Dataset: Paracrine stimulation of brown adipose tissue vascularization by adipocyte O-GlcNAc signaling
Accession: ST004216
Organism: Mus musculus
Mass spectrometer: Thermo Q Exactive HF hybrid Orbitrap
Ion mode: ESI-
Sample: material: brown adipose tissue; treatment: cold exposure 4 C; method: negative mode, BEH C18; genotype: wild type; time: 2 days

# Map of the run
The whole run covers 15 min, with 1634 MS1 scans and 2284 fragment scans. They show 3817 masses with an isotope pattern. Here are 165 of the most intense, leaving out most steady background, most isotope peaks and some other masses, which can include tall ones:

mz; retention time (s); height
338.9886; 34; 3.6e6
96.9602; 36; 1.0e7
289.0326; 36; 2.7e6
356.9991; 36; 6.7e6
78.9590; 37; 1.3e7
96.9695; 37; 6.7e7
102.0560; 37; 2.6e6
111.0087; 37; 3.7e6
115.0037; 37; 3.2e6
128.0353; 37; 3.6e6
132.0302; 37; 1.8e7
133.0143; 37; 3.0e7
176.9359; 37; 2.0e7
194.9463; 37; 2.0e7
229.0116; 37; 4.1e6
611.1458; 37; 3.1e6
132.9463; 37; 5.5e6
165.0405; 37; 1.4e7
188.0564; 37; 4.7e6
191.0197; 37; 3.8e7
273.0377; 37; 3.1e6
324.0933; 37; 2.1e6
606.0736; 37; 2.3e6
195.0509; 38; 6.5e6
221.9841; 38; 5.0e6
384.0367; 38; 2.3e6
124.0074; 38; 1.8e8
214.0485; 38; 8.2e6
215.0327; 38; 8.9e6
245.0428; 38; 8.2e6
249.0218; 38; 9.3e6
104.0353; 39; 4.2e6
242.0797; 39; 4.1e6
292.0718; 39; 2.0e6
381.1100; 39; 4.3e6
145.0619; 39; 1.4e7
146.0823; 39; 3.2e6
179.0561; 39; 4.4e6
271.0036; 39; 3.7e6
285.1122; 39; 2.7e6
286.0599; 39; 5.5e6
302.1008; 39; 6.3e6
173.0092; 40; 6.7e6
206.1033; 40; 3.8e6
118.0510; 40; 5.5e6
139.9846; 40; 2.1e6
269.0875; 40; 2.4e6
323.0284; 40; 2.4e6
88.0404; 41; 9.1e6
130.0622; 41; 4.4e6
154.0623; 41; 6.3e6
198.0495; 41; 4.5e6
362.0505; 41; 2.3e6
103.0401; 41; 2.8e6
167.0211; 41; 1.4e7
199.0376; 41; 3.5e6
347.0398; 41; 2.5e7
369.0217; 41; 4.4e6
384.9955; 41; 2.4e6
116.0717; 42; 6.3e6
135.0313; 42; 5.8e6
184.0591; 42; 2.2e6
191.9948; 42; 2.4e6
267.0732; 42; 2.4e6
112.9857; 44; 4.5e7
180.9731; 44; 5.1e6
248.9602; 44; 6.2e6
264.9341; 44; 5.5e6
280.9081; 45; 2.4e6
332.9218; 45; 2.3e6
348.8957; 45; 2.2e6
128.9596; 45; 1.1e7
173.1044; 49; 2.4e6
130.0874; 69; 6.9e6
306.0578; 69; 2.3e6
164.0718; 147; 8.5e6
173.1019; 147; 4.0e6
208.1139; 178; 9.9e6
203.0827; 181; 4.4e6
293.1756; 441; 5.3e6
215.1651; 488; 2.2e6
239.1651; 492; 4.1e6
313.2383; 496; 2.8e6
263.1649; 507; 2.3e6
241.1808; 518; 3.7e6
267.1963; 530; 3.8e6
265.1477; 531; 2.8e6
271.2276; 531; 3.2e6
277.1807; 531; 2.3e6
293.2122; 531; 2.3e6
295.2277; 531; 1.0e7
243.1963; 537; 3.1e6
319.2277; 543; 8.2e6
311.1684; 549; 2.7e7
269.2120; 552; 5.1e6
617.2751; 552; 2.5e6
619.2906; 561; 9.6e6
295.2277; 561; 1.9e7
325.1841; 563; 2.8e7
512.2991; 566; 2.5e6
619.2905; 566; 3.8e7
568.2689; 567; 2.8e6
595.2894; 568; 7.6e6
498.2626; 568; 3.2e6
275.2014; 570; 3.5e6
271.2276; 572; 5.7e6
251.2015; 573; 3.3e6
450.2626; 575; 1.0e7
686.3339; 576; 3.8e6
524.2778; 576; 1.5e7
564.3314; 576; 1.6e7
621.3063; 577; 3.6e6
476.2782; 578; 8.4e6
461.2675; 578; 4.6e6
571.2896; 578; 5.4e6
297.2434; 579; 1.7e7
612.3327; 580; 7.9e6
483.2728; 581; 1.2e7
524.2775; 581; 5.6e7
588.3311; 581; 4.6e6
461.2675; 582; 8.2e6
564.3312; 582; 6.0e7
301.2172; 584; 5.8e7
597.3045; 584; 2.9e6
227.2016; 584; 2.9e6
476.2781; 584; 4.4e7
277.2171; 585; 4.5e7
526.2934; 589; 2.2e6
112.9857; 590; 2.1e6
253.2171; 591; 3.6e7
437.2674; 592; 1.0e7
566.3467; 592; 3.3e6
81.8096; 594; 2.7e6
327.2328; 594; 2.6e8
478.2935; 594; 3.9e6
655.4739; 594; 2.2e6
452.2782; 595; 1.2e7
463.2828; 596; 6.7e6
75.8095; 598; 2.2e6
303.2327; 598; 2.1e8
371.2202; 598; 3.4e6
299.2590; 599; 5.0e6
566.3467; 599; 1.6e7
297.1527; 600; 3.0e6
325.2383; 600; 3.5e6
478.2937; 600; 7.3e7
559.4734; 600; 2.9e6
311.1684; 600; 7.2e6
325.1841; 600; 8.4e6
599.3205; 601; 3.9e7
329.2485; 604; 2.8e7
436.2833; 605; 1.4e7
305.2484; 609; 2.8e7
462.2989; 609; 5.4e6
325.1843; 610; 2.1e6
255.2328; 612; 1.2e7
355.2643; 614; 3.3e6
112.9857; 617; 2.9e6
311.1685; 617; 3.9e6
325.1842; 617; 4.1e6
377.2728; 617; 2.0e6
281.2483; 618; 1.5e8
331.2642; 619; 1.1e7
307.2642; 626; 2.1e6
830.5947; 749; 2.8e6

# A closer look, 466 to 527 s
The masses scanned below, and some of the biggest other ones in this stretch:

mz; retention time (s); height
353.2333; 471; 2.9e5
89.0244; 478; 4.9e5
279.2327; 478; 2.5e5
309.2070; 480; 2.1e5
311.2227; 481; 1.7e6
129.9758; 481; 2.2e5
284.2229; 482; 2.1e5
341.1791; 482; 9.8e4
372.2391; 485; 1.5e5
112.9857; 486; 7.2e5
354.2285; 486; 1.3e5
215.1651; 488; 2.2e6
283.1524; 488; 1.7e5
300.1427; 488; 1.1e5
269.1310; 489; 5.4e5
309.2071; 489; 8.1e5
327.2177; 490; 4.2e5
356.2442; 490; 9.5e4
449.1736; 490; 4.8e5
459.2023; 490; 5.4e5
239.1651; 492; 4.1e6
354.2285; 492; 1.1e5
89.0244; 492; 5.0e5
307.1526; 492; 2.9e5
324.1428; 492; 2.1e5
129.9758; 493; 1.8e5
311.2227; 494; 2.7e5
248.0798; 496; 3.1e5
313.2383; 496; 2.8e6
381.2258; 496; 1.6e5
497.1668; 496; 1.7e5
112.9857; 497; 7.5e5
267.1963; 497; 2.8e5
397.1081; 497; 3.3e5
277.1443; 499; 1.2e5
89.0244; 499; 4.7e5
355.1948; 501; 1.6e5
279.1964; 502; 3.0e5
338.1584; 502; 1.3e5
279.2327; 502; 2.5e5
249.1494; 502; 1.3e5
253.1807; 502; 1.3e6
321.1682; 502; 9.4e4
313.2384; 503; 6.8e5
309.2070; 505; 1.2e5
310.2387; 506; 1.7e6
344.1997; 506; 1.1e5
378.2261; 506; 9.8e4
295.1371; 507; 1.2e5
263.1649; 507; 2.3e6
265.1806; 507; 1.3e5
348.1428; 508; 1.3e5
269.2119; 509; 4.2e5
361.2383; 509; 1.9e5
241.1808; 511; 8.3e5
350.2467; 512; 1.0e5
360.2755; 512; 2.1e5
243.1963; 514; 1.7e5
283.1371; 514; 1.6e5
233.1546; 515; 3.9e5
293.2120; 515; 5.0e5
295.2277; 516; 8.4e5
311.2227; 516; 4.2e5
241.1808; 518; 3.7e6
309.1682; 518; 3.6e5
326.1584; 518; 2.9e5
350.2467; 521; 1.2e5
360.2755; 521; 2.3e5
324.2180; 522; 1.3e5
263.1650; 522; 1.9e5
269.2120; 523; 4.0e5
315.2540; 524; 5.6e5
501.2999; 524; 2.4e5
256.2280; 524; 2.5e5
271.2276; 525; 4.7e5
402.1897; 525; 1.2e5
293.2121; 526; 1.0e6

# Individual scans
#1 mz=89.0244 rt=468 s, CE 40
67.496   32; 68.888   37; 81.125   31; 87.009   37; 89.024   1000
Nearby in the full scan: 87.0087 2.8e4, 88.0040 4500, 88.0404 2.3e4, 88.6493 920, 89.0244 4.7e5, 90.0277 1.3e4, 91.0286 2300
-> The ion is C3H5O3-. This scan alone may not settle the call.

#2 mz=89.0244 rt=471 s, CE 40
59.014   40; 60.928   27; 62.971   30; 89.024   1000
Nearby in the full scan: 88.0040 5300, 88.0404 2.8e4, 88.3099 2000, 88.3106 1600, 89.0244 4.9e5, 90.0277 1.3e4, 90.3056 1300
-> C3H5O3-; most likely C3H6O3 as [M-H]-. No structure assigned.

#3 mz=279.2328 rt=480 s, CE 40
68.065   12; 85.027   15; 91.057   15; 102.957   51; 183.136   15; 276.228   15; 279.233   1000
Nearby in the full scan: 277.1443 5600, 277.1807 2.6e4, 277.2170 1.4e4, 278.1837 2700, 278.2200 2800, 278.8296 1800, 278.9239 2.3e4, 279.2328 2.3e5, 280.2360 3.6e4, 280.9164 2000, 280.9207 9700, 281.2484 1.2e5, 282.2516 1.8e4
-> Ion formula probably C18H31O2-.

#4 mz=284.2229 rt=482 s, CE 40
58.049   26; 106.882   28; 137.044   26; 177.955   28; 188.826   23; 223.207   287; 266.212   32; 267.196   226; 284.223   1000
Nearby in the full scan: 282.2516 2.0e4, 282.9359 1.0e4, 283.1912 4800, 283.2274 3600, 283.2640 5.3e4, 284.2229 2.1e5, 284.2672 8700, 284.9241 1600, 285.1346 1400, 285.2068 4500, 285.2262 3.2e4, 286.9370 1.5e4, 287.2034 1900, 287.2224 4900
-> C16H30NO3-; most likely C16H31NO3 as [M-H]-. No structure assigned. Estimated probability 0.98. Likely class: Fatty Acyls.
Peaks:
- m/z 223.207 C15H27O- (loss of CH3NO2)
- m/z 266.212 C16H28NO2- (loss of H2O)
- m/z 267.196 C16H27O3- (loss of NH3)
- m/z 284.223 precursor
Candidates for C16H31NO3 [M-H]-, with the chance of each:
- 16-amino-16-oxohexadecanoic acid, NC(=O)CCCCCCCCCCCCCCC(=O)O (in silico), p=0.16
- other, p=0.84

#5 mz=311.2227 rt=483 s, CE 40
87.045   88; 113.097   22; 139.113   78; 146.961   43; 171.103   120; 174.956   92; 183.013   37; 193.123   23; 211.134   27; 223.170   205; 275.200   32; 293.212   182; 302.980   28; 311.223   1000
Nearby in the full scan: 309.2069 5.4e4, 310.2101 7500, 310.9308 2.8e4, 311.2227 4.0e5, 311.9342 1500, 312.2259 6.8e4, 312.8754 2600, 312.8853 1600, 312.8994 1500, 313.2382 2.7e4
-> C18H31O4-; most likely C18H32O4 as [M-H]-. No structure assigned. Estimated probability 0.93. Likely class: Fatty Acyls.
Peaks:
- m/z 87.045 C4H7O2-
- m/z 113.097 C7H13O- (loss of C11H18O3)
- m/z 139.113 C9H15O- (loss of C9H16O3)
- m/z 171.103 C9H15O3- (loss of C9H16O)
- m/z 193.123 C12H17O2- (loss of C6H14O2)
- m/z 211.134 C12H19O3- (loss of C6H12O)
- m/z 223.170 C14H23O2- (loss of C4H8O2)
- m/z 293.212 C18H29O3- (loss of H2O)
- m/z 311.223 precursor

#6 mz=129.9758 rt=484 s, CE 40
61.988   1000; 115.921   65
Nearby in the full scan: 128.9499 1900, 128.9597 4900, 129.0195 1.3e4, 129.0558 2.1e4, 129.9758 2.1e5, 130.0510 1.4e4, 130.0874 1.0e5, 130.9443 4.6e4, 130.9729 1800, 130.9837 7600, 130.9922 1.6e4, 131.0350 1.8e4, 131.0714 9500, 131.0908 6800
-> Likely inorganic or metal-containing ion. This scan alone may not settle the call. Estimated probability 0.78.

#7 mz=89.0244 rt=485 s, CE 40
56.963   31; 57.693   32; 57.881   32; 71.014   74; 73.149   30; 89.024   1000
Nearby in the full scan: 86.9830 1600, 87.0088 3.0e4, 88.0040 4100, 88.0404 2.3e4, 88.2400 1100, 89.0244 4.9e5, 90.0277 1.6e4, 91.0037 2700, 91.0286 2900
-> The ion is C3H5O3-. May be an in-source fragment.

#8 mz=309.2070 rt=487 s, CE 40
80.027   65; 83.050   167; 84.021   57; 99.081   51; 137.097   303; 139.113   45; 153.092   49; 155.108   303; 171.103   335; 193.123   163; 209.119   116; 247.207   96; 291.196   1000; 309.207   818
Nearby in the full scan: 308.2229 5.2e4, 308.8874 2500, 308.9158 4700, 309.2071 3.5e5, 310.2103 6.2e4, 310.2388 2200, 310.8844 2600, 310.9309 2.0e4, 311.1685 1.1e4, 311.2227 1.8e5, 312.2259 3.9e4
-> The ion is C18H29O4-. Estimated probability 1.00.
Peaks:
- m/z 83.050 C5H7O-
- m/z 99.081 C6H11O-
- m/z 137.097 C9H13O- (loss of C9H16O3)
- m/z 139.113 C9H15O- (loss of C9H14O3)
- m/z 153.092 C9H13O2- (loss of C9H16O2)
- m/z 155.108 C9H15O2- (loss of C9H14O2)
- m/z 171.103 C9H15O3- (loss of C9H14O)
- m/z 193.123 C12H17O2- (loss of C6H12O2)
- m/z 209.119 C12H17O3- (loss of C6H12O)
- m/z 247.207 C17H27O- (loss of CH2O3)
- m/z 291.196 C18H27O3- (loss of H2O)
- m/z 309.207 precursor

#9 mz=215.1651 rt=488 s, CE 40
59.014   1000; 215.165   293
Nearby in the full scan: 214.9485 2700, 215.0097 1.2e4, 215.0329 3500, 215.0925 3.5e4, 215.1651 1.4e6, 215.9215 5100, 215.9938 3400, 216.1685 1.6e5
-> Likely 3-hydroxylauric acid, CCCCCCCCCC(O)CC(=O)O or a close isomer (C12H24O3, [M-H]-). Estimated probability 0.76.
Peaks:
- m/z 59.014 C2H3O2- (loss of C10H20O)
- m/z 215.165 precursor

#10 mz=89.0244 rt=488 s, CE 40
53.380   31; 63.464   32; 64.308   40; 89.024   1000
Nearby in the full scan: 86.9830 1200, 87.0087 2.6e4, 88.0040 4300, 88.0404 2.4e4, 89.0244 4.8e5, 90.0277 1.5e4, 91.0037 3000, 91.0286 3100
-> The ion is C3H5O3-. This scan alone may not settle the call.

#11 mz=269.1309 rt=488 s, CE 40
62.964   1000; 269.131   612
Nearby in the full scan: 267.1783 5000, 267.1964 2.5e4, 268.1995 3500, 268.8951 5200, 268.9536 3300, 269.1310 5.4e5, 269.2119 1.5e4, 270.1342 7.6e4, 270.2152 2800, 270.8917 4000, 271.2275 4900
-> C14H22O3P-; most likely C14H23O3P as [M-H]-. No structure assigned. Estimated probability 0.76. Likely class: Benzene and substituted derivatives.

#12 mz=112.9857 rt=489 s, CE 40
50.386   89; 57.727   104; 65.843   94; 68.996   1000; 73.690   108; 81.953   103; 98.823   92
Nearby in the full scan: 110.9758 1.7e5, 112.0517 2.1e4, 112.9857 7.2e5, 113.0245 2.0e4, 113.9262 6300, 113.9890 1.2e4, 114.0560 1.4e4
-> Tentatively Trifluoroacetic acid, O=C(O)C(F)(F)F or a related isomer (C2HF3O2, [M-H]-). Estimated probability 0.52. Likely class: Carboxylic acids and derivatives.
Peaks:
- m/z 68.996 CF3- (loss of CO2)
Candidates for C2HF3O2 [M-H]-, with the chance of each:
- Trifluoroacetic acid, O=C(O)C(F)(F)F, p=0.49
- other, p=0.51

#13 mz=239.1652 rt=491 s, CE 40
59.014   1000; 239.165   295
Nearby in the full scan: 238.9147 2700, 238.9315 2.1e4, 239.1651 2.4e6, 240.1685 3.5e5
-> Tentatively the lipid FA 14:2;O (C14H24O3, [M-H]-). Estimated probability 0.64.
Peaks:
- m/z 59.014 C2H3O2- (loss of C12H20O)
- m/z 239.165 precursor

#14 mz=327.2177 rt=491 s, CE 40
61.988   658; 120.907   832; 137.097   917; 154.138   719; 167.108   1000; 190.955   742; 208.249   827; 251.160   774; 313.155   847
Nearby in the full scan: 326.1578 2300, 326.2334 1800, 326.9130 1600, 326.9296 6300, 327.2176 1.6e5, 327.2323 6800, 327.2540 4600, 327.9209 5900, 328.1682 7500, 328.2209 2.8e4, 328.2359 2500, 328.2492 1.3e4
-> Ion formula probably C18H31O5-. Some main peaks are unassigned, so the spectrum may be mixed.

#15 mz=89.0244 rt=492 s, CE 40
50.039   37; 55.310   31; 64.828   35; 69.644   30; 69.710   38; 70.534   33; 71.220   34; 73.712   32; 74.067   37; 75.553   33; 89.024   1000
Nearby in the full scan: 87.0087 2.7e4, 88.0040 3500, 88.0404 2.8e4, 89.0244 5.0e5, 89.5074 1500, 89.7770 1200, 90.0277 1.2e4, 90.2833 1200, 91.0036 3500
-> The ion is C3H5O3-. This scan alone may not settle the call.

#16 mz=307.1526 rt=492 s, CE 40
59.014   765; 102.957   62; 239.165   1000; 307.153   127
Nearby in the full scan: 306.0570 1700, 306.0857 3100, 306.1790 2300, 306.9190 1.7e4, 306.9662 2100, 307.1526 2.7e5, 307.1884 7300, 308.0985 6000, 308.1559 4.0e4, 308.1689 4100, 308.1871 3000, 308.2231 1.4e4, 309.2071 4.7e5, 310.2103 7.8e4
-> Comes out with scan 13, and together they fit one molecule, C14H24O3, as [M-H]- there and [M-H+HCOONa]- here. Tentatively the lipid FA 14:2;O (C14H24O3, [M-H+HCOONa]-). Another ion of the same compound would help confirm this. Estimated probability 0.58.
Peaks:
- m/z 59.014 C2H3O2-
- m/z 239.165 C14H23O3- (loss of CHNaO2)
- m/z 307.153 precursor

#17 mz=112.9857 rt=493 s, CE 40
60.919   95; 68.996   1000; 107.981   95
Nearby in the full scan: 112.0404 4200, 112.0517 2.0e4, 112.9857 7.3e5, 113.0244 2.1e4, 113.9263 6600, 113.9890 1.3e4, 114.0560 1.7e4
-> [M-H]- of C2HF3O2; best candidate, uncertain: Trifluoroacetic acid, O=C(O)C(F)(F)F. Estimated probability 0.60. Likely class: Carboxylic acids and derivatives.
Peaks:
- m/z 68.996 CF3- (loss of CO2)
Candidates for C2HF3O2 [M-H]-, with the chance of each:
- Trifluoroacetic acid, O=C(O)C(F)(F)F, p=0.60
- 2,2-difluoro-2-hydroxyacetyl fluoride, O=C(F)C(O)(F)F, p=0.11
- difluoromethyl carbonofluoridate, O=C(F)OC(F)F, p=0.05
- other, p=0.24

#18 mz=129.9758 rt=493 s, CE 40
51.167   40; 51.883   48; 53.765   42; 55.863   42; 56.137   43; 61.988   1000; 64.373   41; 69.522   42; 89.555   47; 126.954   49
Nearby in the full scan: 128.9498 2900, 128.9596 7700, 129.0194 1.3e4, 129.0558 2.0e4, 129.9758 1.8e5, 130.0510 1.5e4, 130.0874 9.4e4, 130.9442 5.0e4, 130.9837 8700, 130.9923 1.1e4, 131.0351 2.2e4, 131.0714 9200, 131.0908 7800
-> Likely inorganic or metal-containing ion. This scan alone may not settle the call. Estimated probability 0.78.

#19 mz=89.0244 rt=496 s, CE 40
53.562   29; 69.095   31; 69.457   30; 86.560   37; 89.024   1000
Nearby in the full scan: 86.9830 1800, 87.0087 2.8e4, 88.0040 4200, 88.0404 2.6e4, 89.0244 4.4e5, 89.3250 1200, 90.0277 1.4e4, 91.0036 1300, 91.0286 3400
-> The ion is C3H5O3-. This scan alone may not settle the call.

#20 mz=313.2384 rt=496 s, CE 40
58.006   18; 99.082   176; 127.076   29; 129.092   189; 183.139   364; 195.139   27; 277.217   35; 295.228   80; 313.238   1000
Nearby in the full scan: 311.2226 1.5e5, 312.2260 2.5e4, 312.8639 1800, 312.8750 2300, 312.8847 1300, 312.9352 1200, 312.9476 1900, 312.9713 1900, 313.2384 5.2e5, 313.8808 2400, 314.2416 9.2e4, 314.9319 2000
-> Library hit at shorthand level: FA 18:1;O2 | C18H34O4 | [M-H]-. Belongs to fatty acid.
Peaks:
- m/z 99.082 C6H11O-
- m/z 127.076 C7H11O2- (loss of C11H22O2)
- m/z 129.092 C7H13O2- (loss of C11H20O2)
- m/z 183.139 C11H19O2- (loss of C7H14O2)
- m/z 195.139 C12H19O2- (loss of C6H14O2)
- m/z 277.217 C18H29O2- (loss of 2 H2O)
- m/z 295.228 C18H31O3- (loss of H2O)
- m/z 313.238 precursor

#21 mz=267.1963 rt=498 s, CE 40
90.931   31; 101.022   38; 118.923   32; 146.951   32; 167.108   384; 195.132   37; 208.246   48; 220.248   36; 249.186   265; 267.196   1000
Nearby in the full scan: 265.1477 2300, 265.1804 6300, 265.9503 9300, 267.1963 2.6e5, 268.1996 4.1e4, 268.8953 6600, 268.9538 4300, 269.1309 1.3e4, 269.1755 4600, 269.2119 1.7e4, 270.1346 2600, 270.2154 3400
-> Likely the lipid FA 16:2;O (C16H28O3, [M-H]-). Estimated probability 0.76.
Peaks:
- m/z 167.108 C10H15O2- (loss of C6H12O)
- m/z 249.186 C16H25O2- (loss of H2O)
- m/z 267.196 precursor

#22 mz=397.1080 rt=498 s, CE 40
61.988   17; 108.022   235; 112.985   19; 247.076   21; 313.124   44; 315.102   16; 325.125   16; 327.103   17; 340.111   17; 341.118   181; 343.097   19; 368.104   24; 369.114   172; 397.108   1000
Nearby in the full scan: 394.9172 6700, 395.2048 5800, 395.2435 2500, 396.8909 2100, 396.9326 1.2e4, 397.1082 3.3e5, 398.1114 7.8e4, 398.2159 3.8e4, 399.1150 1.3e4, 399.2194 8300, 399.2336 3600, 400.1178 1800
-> C25H17O5-; most likely C25H18O5 as [M-H]-. No structure assigned. Estimated probability 0.78.
Peaks:
- m/z 108.022 C6H4O2-•
- m/z 247.076 C17H11O2- (loss of C8H6O3)
- m/z 313.124 C22H17O2- (loss of C3O3)
- m/z 315.102 C21H15O3- (loss of C4H2O2)
- m/z 325.125 C23H17O2- (loss of C2O3)
- m/z 327.103 C22H15O3- (loss of C3H2O2)
- m/z 341.118 C23H17O3- (loss of C2O2)
- m/z 343.097 C22H15O4- (loss of C3H2O)
- m/z 368.104 C24H16O4-•
- m/z 369.114 C24H17O4- (loss of CO)
- m/z 397.108 precursor
Candidates for C25H18O5 [M-H]-, with the chance of each:
- bis[4-(4-hydroxyphenoxy)phenyl]methanone, O=C(c1ccc(Oc2ccc(O)cc2)cc1)c1ccc(Oc2ccc(O)cc2)cc1, p=0.25
- other, p=0.75

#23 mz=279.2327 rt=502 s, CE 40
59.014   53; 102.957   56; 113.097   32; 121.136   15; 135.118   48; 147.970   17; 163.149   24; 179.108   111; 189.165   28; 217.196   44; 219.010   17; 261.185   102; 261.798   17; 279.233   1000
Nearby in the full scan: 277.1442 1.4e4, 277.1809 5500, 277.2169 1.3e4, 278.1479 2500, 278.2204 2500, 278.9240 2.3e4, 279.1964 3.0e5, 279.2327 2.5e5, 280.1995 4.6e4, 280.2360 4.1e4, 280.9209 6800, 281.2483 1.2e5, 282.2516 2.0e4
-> C18H31O2-; most likely C18H32O2 as [M-H]-. No structure assigned. Estimated probability 0.94.
Peaks:
- m/z 59.014 C2H3O2-
- m/z 113.097 C7H13O- (loss of C11H18O)
- m/z 135.118 C10H15- (loss of C8H16O2)
- m/z 163.149 C12H19- (loss of C6H12O2)
- m/z 179.108 C11H15O2- (loss of C7H16)
- m/z 189.165 C14H21- (loss of C4H10O2)
- m/z 217.196 C16H25- (loss of C2H6O2)
- m/z 279.233 precursor

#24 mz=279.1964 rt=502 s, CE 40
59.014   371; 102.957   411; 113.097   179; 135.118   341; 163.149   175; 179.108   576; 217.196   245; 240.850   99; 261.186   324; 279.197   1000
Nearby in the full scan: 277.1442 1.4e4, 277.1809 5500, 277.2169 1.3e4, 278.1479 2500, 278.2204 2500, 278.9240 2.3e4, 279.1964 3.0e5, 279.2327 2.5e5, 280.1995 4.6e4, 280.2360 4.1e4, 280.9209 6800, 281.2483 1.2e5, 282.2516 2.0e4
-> C17H28O3, seen as [M-H]-: FA 17:3;O. Only the carbons, unsaturation and extra oxygens of the chain are known.
Peaks:
- m/z 59.014 C2H3O2-
- m/z 113.097 C7H13O- (loss of C10H14O2)
- m/z 135.118 C10H15- (loss of C7H12O3)
- m/z 163.149 C12H19- (loss of C5H8O3)
- m/z 179.108 C11H15O2- (loss of C6H12O)
- m/z 217.196 C16H25- (loss of CH2O3)
- m/z 261.186 C17H25O2- (loss of H2O)
- m/z 279.197 precursor

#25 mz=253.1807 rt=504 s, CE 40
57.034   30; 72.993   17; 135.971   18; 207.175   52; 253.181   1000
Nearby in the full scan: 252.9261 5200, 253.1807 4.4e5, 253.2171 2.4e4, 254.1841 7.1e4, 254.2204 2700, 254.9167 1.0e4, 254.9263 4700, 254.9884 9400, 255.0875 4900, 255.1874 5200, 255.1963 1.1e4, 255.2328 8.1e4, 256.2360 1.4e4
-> The ion is C15H25O3-. Estimated probability 0.99.
Peaks:
- m/z 57.034 C3H5O- (loss of C12H20O2)
- m/z 72.993 C2HO3- (loss of C13H24)
- m/z 207.175 C14H23O- (loss of CH2O2)
- m/z 253.181 precursor

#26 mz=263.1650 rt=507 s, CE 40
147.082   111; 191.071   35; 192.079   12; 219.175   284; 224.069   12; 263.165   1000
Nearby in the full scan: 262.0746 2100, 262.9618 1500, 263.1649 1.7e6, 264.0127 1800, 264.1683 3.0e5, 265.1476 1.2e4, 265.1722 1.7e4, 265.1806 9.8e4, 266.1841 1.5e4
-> C16H23O3-; most likely C16H24O3 as [M-H]-. No structure assigned. Estimated probability 0.99. Likely class: Benzene and substituted derivatives.
Peaks:
- m/z 147.082 C10H11O- (loss of C6H12O2)
- m/z 191.071 C11H11O3- (loss of C5H12)
- m/z 219.175 C15H23O- (loss of CO2)
- m/z 263.165 precursor
Candidates for C16H24O3 [M-H]-, with the chance of each:
- Cc1cc(C(C)(C)CC(C)(C)C)cc(C(=O)O)c1O, p=0.13
- other, p=0.87

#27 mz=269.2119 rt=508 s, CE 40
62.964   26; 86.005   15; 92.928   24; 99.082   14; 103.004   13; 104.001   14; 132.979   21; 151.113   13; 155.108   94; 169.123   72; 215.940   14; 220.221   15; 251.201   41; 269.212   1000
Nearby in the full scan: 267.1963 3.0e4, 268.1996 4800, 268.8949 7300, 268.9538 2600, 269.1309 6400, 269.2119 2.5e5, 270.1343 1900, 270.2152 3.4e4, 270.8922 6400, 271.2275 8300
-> The ion is C16H29O3-. Estimated probability 0.96.
Peaks:
- m/z 99.082 C6H11O- (loss of C10H18O2)
- m/z 151.113 C10H15O- (loss of C6H14O2)
- m/z 155.108 C9H15O2- (loss of C7H14O)
- m/z 169.123 C10H17O2- (loss of C6H12O)
- m/z 251.201 C16H27O2- (loss of H2O)
- m/z 269.212 precursor

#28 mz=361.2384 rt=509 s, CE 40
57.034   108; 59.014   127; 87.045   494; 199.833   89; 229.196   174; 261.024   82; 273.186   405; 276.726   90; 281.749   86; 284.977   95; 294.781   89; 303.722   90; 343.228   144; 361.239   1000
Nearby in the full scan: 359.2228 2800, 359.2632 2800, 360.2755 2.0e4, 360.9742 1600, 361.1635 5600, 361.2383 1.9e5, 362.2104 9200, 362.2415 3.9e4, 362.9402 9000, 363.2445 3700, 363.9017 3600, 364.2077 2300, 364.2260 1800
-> Tentative: FA 22:5;O2 (C22H34O4, [M-H]-).
Peaks:
- m/z 57.034 C3H5O-
- m/z 59.014 C2H3O2-
- m/z 87.045 C4H7O2-
- m/z 229.196 C17H25- (loss of C5H8O4)
- m/z 273.186 C18H25O2- (loss of C4H8O2)
- m/z 343.228 C22H31O3- (loss of H2O)
- m/z 361.239 precursor

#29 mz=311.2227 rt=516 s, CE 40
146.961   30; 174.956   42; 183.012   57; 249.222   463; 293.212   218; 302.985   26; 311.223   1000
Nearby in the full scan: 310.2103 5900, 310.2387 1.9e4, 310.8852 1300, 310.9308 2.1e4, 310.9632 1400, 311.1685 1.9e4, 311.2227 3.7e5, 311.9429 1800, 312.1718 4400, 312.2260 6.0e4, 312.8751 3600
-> The ion is C18H31O4-. Another ion of the same compound would help confirm this. Estimated probability 0.97.
Peaks:
- m/z 249.222 C17H29O- (loss of CH2O3)
- m/z 293.212 C18H29O3- (loss of H2O)
- m/z 311.223 precursor

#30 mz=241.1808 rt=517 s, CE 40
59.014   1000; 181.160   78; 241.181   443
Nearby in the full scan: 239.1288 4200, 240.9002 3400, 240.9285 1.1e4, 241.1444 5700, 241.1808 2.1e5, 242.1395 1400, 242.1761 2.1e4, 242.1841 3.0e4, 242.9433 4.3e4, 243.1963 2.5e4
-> C14H25O3-; most likely C14H26O3 as [M-H]-. No structure assigned. Estimated probability 0.99.
Peaks:
- m/z 59.014 C2H3O2- (loss of C12H22O)
- m/z 181.160 C12H21O- (loss of C2H4O2)
- m/z 241.181 precursor

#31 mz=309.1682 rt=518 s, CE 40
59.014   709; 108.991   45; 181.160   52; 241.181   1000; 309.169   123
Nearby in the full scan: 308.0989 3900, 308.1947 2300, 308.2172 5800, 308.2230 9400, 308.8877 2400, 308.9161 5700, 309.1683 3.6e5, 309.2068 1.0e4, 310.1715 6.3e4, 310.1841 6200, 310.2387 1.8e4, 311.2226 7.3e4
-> Elutes with scan 30, and the two masses fit one molecule, C14H26O3, as [M-H]- there and [M-H+HCOONa]- here. That would make the ion C15H26NaO5-.
Peaks:
- m/z 59.014 C2H3O2-
- m/z 108.991 C3H2NaO3-
- m/z 181.160 C12H21O- (loss of C3H5NaO4)
- m/z 241.181 C14H25O3- (loss of CHNaO2)
- m/z 309.169 precursor

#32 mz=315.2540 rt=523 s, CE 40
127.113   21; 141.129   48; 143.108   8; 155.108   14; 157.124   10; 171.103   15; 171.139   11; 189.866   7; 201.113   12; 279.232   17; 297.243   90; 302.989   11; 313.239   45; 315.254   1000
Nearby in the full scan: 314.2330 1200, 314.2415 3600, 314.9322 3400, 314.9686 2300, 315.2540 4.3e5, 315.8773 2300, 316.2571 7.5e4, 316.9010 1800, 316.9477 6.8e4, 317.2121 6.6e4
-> C18H36O4, seen as [M-H]-. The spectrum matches 9,10-Dihydroxystearic acid, CCCCCCCCC(O)C(O)CCCCCCCC(=O)O (MSI level 2). In shorthand, FA 18:0;O2. Chain, branch and double-bond positions are not determined.
Peaks:
- m/z 127.113 C8H15O- (loss of C10H20O3)
- m/z 141.129 C9H17O- (loss of C9H18O3)
- m/z 155.108 C9H15O2- (loss of C9H20O2)
- m/z 171.103 C9H15O3- (loss of C9H20O)
- m/z 171.139 C10H19O2- (loss of C8H16O2)
- m/z 201.113 C10H17O4- (loss of C8H18)
- m/z 279.232 C18H31O2- (loss of 2 H2O)
- m/z 297.243 C18H33O3- (loss of H2O)
- m/z 315.254 precursor

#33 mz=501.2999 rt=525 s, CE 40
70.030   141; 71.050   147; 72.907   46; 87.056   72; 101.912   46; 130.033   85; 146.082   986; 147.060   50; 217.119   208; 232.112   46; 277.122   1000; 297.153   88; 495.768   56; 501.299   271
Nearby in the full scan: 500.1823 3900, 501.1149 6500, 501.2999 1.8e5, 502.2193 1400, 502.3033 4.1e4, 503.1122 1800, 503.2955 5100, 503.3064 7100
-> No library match. Ranked ion formulas (unconfirmed): C25H45N2O6S-, score 0.43.

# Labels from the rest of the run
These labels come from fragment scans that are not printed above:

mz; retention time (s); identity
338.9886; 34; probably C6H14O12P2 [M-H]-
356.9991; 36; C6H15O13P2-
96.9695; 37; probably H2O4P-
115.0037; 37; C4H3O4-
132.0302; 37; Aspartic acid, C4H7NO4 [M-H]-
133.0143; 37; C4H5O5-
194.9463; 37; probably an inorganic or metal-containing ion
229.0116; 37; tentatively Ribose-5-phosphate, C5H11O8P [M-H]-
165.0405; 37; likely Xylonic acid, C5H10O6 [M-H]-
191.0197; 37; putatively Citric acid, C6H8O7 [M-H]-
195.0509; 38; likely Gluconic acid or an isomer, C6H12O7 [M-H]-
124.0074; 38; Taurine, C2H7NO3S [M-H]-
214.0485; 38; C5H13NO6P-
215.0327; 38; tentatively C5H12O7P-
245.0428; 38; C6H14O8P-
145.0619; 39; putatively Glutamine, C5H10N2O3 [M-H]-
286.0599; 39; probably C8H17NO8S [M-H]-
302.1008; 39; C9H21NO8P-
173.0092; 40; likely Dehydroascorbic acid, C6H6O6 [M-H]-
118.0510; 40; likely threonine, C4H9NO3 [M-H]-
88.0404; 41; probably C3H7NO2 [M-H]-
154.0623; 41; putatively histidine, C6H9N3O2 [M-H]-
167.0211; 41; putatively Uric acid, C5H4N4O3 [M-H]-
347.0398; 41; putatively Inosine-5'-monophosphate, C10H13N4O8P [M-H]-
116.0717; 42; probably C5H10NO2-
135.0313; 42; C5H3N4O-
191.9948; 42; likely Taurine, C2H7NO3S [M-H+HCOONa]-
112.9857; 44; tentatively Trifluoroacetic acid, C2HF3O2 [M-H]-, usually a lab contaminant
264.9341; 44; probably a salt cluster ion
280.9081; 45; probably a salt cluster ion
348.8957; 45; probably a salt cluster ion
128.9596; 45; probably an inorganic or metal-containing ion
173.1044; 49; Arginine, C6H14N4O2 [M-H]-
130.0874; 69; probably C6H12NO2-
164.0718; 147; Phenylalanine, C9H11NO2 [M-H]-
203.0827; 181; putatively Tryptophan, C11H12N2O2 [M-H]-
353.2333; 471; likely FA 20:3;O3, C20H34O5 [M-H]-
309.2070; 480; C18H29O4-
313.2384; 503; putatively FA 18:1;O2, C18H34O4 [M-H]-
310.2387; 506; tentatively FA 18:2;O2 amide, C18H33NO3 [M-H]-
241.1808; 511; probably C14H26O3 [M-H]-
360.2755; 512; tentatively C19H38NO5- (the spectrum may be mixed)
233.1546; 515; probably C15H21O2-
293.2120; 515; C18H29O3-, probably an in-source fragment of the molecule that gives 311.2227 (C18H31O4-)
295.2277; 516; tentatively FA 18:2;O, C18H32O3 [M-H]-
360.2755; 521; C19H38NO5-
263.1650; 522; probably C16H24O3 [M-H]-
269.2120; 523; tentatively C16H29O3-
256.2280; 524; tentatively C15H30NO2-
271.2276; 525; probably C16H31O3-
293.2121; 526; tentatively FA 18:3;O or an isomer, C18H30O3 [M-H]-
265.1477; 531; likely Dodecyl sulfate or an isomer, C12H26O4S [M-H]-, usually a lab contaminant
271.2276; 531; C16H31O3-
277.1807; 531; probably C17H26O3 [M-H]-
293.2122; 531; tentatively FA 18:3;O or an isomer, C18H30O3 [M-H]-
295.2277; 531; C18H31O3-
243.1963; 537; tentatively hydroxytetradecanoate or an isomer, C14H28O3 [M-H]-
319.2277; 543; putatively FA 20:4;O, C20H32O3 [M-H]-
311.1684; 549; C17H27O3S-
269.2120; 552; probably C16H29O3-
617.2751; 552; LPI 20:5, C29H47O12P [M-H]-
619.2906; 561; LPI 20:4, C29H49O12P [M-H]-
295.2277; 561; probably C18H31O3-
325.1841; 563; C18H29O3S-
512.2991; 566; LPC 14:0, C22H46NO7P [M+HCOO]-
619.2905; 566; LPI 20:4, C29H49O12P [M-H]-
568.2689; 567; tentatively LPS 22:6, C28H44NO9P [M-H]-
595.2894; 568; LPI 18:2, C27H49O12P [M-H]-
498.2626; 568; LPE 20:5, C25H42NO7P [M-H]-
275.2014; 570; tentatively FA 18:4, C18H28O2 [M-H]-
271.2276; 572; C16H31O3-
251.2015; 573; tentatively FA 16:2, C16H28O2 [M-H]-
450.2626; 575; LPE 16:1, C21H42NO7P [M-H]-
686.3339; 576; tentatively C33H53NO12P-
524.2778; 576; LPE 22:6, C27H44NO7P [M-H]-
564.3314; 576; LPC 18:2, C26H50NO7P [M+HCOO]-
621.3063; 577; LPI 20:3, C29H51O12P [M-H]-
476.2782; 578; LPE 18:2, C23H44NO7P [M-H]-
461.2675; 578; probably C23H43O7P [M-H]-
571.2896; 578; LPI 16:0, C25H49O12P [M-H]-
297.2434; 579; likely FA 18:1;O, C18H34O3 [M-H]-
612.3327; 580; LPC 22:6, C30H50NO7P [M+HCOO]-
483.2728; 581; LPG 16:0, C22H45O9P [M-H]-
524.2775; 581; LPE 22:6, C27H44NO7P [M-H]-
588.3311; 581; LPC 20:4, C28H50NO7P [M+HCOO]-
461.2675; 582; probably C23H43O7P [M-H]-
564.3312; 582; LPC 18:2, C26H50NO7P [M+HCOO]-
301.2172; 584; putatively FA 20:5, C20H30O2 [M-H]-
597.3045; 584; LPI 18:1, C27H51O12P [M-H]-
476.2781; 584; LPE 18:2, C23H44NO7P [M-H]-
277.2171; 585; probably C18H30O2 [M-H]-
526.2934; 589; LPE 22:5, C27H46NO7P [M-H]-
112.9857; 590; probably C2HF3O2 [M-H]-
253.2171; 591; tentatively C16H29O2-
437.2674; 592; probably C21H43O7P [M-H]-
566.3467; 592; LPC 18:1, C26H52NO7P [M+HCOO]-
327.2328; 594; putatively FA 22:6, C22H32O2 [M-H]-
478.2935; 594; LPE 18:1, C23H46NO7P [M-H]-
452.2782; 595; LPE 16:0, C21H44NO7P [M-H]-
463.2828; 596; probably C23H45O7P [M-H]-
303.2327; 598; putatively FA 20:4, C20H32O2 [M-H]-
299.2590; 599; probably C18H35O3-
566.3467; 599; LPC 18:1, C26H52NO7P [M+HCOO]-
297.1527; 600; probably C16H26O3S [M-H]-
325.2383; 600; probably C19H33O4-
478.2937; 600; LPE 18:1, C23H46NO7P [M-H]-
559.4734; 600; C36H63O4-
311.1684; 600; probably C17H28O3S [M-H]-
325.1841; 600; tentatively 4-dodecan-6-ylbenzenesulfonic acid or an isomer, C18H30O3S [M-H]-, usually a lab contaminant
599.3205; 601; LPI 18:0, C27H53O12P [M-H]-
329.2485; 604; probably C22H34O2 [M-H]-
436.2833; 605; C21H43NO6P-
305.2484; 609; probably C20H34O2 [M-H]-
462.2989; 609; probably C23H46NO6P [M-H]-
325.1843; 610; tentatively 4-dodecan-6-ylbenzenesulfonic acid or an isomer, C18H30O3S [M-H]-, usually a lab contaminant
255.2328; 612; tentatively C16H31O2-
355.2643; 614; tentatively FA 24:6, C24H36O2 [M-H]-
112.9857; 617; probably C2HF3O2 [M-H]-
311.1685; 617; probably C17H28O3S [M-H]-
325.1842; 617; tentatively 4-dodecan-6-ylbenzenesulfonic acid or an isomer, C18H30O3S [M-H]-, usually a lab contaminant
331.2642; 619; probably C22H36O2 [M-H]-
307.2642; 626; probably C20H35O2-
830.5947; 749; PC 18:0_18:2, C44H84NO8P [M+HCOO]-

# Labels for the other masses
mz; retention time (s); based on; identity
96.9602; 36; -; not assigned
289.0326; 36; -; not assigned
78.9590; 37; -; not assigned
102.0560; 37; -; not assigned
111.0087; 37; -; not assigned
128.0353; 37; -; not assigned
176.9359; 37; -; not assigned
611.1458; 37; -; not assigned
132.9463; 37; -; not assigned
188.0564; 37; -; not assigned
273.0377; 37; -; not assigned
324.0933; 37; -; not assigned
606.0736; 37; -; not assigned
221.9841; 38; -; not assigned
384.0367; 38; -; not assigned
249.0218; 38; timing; probably [2M-H]- of the molecule that gives 124.0074 (Taurine)
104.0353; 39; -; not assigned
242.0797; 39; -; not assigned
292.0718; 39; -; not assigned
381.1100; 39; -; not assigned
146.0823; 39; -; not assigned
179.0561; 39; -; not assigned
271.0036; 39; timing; probably [2M+Na-2H]- of the molecule that gives 124.0074 (Taurine)
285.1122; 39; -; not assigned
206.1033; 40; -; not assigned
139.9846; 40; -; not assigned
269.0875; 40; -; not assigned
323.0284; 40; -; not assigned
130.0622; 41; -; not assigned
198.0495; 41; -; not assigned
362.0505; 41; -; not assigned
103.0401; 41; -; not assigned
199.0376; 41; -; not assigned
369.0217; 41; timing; probably [M+Na-2H]- of the molecule that gives 347.0398 (putatively Inosine-5'-monophosphate)
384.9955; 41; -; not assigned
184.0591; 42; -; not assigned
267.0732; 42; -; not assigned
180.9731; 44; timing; probably [M-H+HCOONa]- of the molecule that gives 112.9857 (tentatively Trifluoroacetic acid), usually a lab contaminant
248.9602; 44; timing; probably [2M+Na-2H]- of the molecule that gives 112.9857 (tentatively Trifluoroacetic acid), usually a lab contaminant
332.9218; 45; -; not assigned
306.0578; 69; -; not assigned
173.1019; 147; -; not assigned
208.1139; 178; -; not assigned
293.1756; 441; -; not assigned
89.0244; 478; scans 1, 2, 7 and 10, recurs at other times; probably C3H6O3 [M-H]- (perhaps background, or a peak's tail)
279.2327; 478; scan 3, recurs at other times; tentatively C18H31O2- (perhaps background, or a peak's tail)
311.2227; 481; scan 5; probably C18H32O4 [M-H]-
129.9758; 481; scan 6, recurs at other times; probably an inorganic or metal-containing ion (perhaps background, or a peak's tail)
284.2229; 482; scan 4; probably C16H31NO3 [M-H]-
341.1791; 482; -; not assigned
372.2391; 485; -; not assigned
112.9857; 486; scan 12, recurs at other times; tentatively Trifluoroacetic acid or an isomer, C2HF3O2 [M-H]-, usually a lab contaminant (perhaps background, or a peak's tail)
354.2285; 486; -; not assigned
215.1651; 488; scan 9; likely 3-hydroxylauric acid or an isomer, C12H24O3 [M-H]-
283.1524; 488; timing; probably [M-H+HCOONa]- of the molecule that gives 215.1651 (likely 3-hydroxylauric acid or an isomer)
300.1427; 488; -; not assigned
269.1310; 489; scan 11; probably C14H23O3P [M-H]-
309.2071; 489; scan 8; C18H29O4-
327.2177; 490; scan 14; tentatively C18H31O5- (the spectrum may be mixed)
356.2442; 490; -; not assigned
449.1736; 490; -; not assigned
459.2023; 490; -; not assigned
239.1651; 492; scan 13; tentatively FA 14:2;O, C14H24O3 [M-H]-
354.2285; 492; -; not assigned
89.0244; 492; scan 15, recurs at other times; probably C3H5O3- (perhaps background, or a peak's tail)
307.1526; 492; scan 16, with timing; probably [M-H+HCOONa]- of the molecule that gives 239.1651 (tentatively FA 14:2;O)
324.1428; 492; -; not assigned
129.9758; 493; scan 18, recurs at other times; probably an inorganic or metal-containing ion (perhaps background, or a peak's tail)
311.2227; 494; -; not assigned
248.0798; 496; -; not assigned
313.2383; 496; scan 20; putatively FA 18:1;O2, C18H34O4 [M-H]-
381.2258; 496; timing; probably [M-H+HCOONa]- of the molecule that gives 313.2383 (putatively FA 18:1;O2)
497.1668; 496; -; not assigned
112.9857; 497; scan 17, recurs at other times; tentatively Trifluoroacetic acid, C2HF3O2 [M-H]-, usually a lab contaminant (perhaps background, or a peak's tail)
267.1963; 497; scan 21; likely FA 16:2;O, C16H28O3 [M-H]-
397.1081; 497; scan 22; probably C25H18O5 [M-H]-
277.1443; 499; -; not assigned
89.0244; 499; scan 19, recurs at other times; probably C3H5O3- (perhaps background, or a peak's tail)
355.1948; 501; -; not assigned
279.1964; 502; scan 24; putatively FA 17:3;O, C17H28O3 [M-H]-
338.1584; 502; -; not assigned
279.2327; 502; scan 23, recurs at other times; probably C18H32O2 [M-H]- (perhaps background, or a peak's tail)
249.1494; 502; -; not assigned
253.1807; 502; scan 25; C15H25O3-
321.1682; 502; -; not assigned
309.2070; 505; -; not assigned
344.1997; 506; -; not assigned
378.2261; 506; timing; probably [M-H+HCOONa]- of the molecule that gives 310.2387 (tentatively FA 18:2;O2 amide)
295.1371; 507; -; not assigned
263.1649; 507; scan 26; probably C16H24O3 [M-H]-
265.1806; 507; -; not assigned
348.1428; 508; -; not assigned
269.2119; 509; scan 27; C16H29O3-
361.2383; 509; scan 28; tentatively FA 22:5;O2 or an isomer, C22H34O4 [M-H]-
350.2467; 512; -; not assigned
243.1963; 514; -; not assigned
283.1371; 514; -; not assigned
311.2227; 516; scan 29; probably C18H31O4-
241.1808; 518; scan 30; probably C14H26O3 [M-H]-
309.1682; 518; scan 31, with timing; probably [M-H+HCOONa]- of the molecule that gives 241.1808 (C14H26O3)
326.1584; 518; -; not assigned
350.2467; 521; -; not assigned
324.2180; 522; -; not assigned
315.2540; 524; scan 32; putatively 9,10-Dihydroxystearic acid or an isomer, C18H36O4 [M-H]-
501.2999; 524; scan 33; not assigned
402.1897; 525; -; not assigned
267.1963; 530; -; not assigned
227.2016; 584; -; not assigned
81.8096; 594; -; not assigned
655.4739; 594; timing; probably [2M-H]- of the molecule that gives 327.2328 (putatively FA 22:6)
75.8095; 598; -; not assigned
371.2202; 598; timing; probably [M-H+HCOONa]- of the molecule that gives 303.2327 (putatively FA 20:4)
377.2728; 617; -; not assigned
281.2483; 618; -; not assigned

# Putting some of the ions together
- At 38 s, 3 masses probably come from one molecule, Taurine (C2H7NO3S): 124.0074 [M-H]-, 249.0218 [2M-H]- and 271.0036 [2M+Na-2H]-.
- At 41 s, 2 masses probably come from one molecule, putatively Inosine-5'-monophosphate (C10H13N4O8P): 347.0398 [M-H]- and 369.0217 [M+Na-2H]-.
- At 44 s, 3 masses probably come from one molecule, tentatively Trifluoroacetic acid (C2HF3O2), usually a lab contaminant: 112.9857 [M-H]-, 180.9731 [M-H+HCOONa]- and 248.9602 [2M+Na-2H]-.
- At 488 s, 2 masses probably come from one molecule, likely 3-hydroxylauric acid or an isomer (C12H24O3): 215.1651 [M-H]- and 283.1524 [M-H+HCOONa]-.
- At 492 s, 2 masses probably come from one molecule, tentatively FA 14:2;O (C14H24O3): 239.1651 [M-H]- and 307.1526 [M-H+HCOONa]-.
- At 496 s, 2 masses probably come from one molecule, putatively FA 18:1;O2 (C18H34O4): 313.2383 [M-H]- and 381.2258 [M-H+HCOONa]-.
- At 506 s, 2 masses probably come from one molecule, tentatively FA 18:2;O2 amide (C18H33NO3): 310.2387 [M-H]- and 378.2261 [M-H+HCOONa]-.
- At 518 s, 2 masses probably come from one molecule, C14H26O3: 241.1808 [M-H]- and 309.1682 [M-H+HCOONa]-.
- At 594 s, 2 masses probably come from one molecule, putatively FA 22:6 (C22H32O2): 327.2328 [M-H]- and 655.4739 [2M-H]-.
- At 598 s, 2 masses probably come from one molecule, putatively FA 20:4 (C20H32O2): 303.2327 [M-H]- and 371.2202 [M-H+HCOONa]-.